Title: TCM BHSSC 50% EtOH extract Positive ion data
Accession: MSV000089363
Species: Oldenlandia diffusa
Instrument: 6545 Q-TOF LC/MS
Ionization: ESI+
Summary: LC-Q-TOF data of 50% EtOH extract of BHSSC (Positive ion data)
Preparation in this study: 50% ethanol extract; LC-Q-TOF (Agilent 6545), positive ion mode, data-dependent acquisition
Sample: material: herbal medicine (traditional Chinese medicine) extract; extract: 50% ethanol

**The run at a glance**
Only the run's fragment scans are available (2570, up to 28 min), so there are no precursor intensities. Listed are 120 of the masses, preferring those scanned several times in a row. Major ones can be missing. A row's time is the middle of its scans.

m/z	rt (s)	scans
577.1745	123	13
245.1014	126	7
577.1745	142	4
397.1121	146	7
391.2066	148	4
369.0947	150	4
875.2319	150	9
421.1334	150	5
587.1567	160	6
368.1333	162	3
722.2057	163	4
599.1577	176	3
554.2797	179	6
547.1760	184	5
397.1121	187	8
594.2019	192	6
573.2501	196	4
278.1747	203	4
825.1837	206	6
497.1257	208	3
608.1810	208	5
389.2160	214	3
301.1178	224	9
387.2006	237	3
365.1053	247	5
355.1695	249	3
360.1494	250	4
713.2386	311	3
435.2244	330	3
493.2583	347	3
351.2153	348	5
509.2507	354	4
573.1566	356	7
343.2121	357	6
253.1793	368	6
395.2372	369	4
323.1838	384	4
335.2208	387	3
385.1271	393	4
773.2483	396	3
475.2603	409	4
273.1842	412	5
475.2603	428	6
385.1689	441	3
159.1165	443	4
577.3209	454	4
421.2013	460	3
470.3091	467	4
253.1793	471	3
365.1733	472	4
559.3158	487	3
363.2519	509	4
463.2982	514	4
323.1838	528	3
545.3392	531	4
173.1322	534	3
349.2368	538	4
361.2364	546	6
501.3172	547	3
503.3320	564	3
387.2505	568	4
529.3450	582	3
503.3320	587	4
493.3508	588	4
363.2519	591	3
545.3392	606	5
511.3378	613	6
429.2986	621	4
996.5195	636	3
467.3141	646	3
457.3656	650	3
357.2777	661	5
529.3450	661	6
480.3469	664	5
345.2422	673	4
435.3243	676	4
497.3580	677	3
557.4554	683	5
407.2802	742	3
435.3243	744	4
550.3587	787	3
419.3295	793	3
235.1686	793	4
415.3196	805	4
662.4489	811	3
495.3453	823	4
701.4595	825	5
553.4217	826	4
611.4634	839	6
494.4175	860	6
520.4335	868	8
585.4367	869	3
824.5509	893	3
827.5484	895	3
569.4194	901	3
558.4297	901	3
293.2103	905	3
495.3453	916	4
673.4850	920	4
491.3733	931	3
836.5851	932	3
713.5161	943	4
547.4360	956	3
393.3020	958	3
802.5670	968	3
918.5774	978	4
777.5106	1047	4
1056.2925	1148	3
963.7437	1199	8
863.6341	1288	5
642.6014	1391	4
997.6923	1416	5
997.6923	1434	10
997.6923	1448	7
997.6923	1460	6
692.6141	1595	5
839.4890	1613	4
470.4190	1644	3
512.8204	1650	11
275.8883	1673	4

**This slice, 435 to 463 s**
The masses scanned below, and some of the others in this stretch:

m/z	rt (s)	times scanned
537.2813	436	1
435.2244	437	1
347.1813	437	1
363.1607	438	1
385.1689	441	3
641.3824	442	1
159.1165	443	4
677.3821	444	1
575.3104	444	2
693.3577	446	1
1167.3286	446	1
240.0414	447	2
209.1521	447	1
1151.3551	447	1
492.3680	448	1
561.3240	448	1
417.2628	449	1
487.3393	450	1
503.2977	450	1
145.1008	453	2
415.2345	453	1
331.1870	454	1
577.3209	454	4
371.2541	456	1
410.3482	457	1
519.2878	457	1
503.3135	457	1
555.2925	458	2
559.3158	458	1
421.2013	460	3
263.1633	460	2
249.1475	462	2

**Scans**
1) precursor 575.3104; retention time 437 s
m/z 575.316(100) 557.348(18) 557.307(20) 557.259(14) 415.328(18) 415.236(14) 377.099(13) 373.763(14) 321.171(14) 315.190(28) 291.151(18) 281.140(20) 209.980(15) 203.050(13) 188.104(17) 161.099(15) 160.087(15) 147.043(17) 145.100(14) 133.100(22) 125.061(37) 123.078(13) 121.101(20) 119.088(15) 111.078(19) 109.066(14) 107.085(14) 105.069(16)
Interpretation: Fragments with one fitting formula: 133.100 C10H13+, 121.101 C9H13+, 105.069 C8H9+.

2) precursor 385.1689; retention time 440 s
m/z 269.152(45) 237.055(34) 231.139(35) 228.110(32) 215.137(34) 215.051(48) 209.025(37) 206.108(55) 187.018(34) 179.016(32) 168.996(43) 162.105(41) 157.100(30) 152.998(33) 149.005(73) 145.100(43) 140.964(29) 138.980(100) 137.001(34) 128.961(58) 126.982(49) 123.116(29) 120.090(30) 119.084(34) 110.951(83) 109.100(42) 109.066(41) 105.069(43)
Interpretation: Fragments with one fitting formula: 123.116 C9H15+, 105.069 C8H9+.

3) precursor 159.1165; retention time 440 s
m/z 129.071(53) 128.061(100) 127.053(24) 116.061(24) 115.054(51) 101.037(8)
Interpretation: Best ion formula, uncertain: C12H15+.

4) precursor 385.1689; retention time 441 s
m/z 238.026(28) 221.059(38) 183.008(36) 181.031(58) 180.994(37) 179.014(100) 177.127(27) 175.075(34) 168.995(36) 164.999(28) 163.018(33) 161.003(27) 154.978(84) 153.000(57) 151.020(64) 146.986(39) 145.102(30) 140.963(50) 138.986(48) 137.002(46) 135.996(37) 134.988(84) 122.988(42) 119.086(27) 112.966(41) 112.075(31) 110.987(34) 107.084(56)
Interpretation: Fragments with one fitting formula: 145.102 C11H13+, 119.086 C9H11+.

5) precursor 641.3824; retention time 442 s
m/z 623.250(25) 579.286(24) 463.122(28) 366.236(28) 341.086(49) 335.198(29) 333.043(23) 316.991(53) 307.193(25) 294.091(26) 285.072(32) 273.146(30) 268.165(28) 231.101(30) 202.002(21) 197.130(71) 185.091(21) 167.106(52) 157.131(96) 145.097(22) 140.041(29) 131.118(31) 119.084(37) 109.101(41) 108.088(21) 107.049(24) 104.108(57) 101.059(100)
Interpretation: Fragments with one fitting formula: 109.101 C8H13+.

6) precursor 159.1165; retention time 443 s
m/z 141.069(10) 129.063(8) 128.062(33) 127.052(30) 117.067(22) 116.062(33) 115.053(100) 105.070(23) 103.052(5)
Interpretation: Ion formula C12H15+; adduct and structure open. (p = 1.00).
Peak formulas, by exact mass:
  105.070 = C8H9+ loss of C4H6
  115.053 = C9H7+ loss of C3H8

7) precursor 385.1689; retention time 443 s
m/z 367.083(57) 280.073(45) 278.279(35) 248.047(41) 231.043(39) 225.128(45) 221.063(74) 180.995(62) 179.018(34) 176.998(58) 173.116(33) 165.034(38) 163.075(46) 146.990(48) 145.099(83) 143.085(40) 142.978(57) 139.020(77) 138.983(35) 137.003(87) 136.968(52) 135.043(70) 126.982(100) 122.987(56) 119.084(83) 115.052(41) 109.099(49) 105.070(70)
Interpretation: Fragments with one fitting formula: 105.070 C8H9+.

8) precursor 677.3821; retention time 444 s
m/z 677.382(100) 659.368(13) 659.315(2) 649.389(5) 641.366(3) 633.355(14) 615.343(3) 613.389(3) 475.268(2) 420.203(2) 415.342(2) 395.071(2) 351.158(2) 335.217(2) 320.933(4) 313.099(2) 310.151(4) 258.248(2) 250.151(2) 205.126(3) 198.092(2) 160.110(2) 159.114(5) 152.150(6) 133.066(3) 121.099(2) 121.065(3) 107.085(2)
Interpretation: Neutral losses: H2O to 659.368, CO to 649.389. Fragments with one fitting formula: 107.085 C8H11+.

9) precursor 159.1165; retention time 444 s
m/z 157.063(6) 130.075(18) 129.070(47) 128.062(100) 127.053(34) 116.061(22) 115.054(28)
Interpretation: Best ion formula, uncertain: C12H15+.

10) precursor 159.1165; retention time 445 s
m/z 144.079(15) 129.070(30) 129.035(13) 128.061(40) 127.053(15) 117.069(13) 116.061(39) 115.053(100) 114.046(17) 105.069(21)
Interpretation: Ion formula C12H15+; adduct and structure open. (p = 1.00).
Peak formulas, by exact mass:
  105.069 = C8H9+ loss of C4H6
  115.053 = C9H7+ loss of C3H8
  117.069 = C9H9+ loss of C3H6
  129.070 = C10H9+ loss of C2H6

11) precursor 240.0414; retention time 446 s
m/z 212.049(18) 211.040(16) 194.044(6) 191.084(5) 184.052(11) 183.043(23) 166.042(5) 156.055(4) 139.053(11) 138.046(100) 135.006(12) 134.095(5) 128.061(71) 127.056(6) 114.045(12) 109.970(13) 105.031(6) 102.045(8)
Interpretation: Best formula C7H8F3N3OS as [M+H]+; not identified further.
Peak formulas, by exact mass:
  102.045 = C3H5FN3+ loss of C4H4F2OS
  109.970 = C4NOS+
  114.045 = C4H5FN3+ loss of C3H4F2OS
  128.061 = C5H7FN3+ loss of C2H2F2OS
  156.055 = C6H7FN3O+ loss of CH2F2S
  166.042 = C7H8N3S+

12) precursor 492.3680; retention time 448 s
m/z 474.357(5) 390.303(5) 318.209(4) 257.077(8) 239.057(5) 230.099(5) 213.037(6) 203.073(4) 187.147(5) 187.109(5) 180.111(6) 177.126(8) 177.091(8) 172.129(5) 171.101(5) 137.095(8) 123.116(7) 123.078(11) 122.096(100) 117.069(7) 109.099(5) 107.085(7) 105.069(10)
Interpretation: Best ion formula, uncertain: C29H50NO5+. (p = 0.66).
Peak formulas, by exact mass:
  105.069 = C8H9+
  107.085 = C8H11+
  117.069 = C9H9+
  122.096 = C8H12N+
  123.116 = C9H15+
  137.095 = C9H13O+
  171.101 = C9H15O3+
  177.091 = C11H13O2+
  177.126 = C12H17O+
  187.109 = C13H15O+
  187.147 = C14H19+
  474.357 = C29H48NO4+ loss of H2O

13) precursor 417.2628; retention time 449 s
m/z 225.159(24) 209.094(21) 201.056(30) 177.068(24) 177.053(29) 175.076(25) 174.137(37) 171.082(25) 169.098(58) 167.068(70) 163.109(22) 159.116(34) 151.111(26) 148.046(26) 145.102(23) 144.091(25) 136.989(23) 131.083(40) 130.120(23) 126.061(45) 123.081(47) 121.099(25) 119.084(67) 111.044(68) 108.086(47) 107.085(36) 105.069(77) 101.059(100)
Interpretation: Best ion formula, uncertain: C25H37O5+. (p = 0.78).
Peak formulas, by exact mass:
  101.059 = C5H9O2+
  105.069 = C8H9+
  107.085 = C8H11+
  111.044 = C6H7O2+
  119.084 = C9H11+
  121.099 = C9H13+
  123.081 = C8H11O+
  145.102 = C11H13+
  151.111 = C10H15O+
  159.116 = C12H15+
  175.076 = C11H11O2+
  177.053 = C10H9O3+
  177.068 = C14H9+
  201.056 = C12H9O3+
  209.094 = C15H13O+

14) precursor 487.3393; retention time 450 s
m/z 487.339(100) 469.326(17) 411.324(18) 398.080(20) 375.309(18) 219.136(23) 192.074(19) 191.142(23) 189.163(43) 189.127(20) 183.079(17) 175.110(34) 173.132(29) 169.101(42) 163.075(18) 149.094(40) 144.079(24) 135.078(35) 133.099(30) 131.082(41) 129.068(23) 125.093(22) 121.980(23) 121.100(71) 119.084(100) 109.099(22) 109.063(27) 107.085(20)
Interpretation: Best ion formula, uncertain: C30H47O5+. (p = 0.62).
Peak formulas, by exact mass:
  107.085 = C8H11+
  119.084 = C9H11+
  121.100 = C9H13+
  163.075 = C10H11O2+
  169.101 = C13H13+
  173.132 = C13H17+
  175.110 = C12H15O+
  183.079 = C13H11O+
  189.127 = C13H17O+
  189.163 = C14H21+
  191.142 = C13H19O+
  219.136 = C14H19O2+
  411.324 = C28H43O2+ loss of C2H4O3
  469.326 = C30H45O4+ loss of H2O
  487.339 = C30H47O5+ precursor

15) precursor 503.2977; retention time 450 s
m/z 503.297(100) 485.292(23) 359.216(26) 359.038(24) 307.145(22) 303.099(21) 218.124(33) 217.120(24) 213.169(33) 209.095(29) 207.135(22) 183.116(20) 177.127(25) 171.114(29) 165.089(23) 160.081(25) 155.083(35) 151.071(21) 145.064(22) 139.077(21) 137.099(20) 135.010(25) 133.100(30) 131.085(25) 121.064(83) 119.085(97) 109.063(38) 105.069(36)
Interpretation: Fragments with one fitting formula: 133.100 C10H13+, 131.085 C10H11+, 119.085 C9H11+, 105.069 C8H9+.

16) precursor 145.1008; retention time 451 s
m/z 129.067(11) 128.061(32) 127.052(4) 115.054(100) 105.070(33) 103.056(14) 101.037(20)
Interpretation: Ion formula C11H13+; adduct and structure open. (p = 1.00).
Peak formulas, by exact mass:
  101.037 = C8H5+ loss of C3H8
  105.070 = C8H9+ loss of C3H4
  115.054 = C9H7+ loss of C2H6

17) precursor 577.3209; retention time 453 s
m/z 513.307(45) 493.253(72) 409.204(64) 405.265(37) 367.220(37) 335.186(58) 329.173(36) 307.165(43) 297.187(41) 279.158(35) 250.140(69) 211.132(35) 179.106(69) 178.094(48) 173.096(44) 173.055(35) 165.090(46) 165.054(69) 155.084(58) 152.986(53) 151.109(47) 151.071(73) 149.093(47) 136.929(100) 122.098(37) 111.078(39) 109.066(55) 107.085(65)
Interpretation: Fragments with one fitting formula: 109.066 C7H9O+, 107.085 C8H11+.

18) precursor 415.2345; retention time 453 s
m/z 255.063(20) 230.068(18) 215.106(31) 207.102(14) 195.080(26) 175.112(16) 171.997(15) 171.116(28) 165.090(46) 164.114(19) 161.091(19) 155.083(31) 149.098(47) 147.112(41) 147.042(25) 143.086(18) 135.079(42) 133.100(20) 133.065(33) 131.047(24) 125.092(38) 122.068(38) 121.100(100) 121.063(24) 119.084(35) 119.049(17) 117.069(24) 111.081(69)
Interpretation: Fragments with one fitting formula: 143.086 C11H11+, 133.100 C10H13+, 111.081 C7H11O+.

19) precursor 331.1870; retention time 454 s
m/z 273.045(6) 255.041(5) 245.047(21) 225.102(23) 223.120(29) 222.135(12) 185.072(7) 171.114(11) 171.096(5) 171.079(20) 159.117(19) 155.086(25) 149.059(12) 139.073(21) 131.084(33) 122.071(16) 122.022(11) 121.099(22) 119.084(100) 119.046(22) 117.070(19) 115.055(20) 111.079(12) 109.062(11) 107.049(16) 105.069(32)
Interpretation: Ion formula C18H28NaO4+; adduct and structure open. Another ion of the same compound would help confirm this. (p = 0.92).
Peak formulas, by exact mass:
  105.069 = C8H9+
  107.049 = C7H7O+
  109.062 = C5H10NaO+
  111.079 = C5H12NaO+
  117.070 = C9H9+
  119.046 = C6H8NaO+
  119.084 = C9H11+
  139.073 = C6H12NaO2+ loss of C12H16O2
  149.059 = C9H9O2+ loss of C9H19NaO2
  155.086 = C12H11+
  159.117 = C12H15+ loss of C6H13NaO4

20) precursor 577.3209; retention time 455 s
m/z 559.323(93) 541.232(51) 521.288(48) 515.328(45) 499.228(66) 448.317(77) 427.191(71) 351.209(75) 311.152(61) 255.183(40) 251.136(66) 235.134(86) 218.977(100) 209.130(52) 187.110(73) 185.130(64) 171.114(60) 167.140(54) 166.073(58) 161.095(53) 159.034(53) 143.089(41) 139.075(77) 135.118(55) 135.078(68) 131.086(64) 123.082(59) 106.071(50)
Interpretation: Fragments with one fitting formula: 131.086 C10H11+.

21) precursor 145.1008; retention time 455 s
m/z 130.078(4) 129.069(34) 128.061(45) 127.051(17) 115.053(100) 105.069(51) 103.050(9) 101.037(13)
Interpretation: Ion formula C11H13+; adduct and structure open. (p = 1.00).
Peak formulas, by exact mass:
  101.037 = C8H5+ loss of C3H8
  105.069 = C8H9+ loss of C3H4
  115.053 = C9H7+ loss of C2H6
  129.069 = C10H9+ loss of CH4

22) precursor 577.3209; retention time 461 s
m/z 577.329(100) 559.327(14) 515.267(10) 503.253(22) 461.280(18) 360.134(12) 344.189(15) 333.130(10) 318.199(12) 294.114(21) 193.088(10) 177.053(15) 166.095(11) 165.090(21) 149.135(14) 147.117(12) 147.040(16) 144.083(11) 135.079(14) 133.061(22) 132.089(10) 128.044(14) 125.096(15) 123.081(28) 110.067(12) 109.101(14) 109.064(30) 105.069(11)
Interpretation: Fragments with one fitting formula: 147.117 C11H15+, 109.101 C8H13+, 105.069 C8H9+.

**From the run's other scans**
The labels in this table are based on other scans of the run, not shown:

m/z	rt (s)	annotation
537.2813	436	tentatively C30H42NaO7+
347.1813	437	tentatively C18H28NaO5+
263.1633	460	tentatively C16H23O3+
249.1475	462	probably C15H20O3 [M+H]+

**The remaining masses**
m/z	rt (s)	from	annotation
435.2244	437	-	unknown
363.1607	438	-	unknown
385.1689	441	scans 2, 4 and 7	unknown
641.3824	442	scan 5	unknown
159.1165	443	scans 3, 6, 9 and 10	tentatively C12H15+
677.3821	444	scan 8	unknown
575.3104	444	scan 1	unknown
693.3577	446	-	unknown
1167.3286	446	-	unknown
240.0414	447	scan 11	probably C7H8F3N3OS [M+H]+
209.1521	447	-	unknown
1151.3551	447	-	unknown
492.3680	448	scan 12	tentatively C29H50NO5+
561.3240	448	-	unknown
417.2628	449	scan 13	tentatively C25H37O5+
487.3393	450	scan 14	tentatively C30H47O5+
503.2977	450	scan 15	unknown
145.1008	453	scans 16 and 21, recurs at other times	C11H13+ (perhaps background, or a peak's tail)
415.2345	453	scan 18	unknown
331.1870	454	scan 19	probably C18H28NaO4+
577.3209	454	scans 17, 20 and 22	unknown
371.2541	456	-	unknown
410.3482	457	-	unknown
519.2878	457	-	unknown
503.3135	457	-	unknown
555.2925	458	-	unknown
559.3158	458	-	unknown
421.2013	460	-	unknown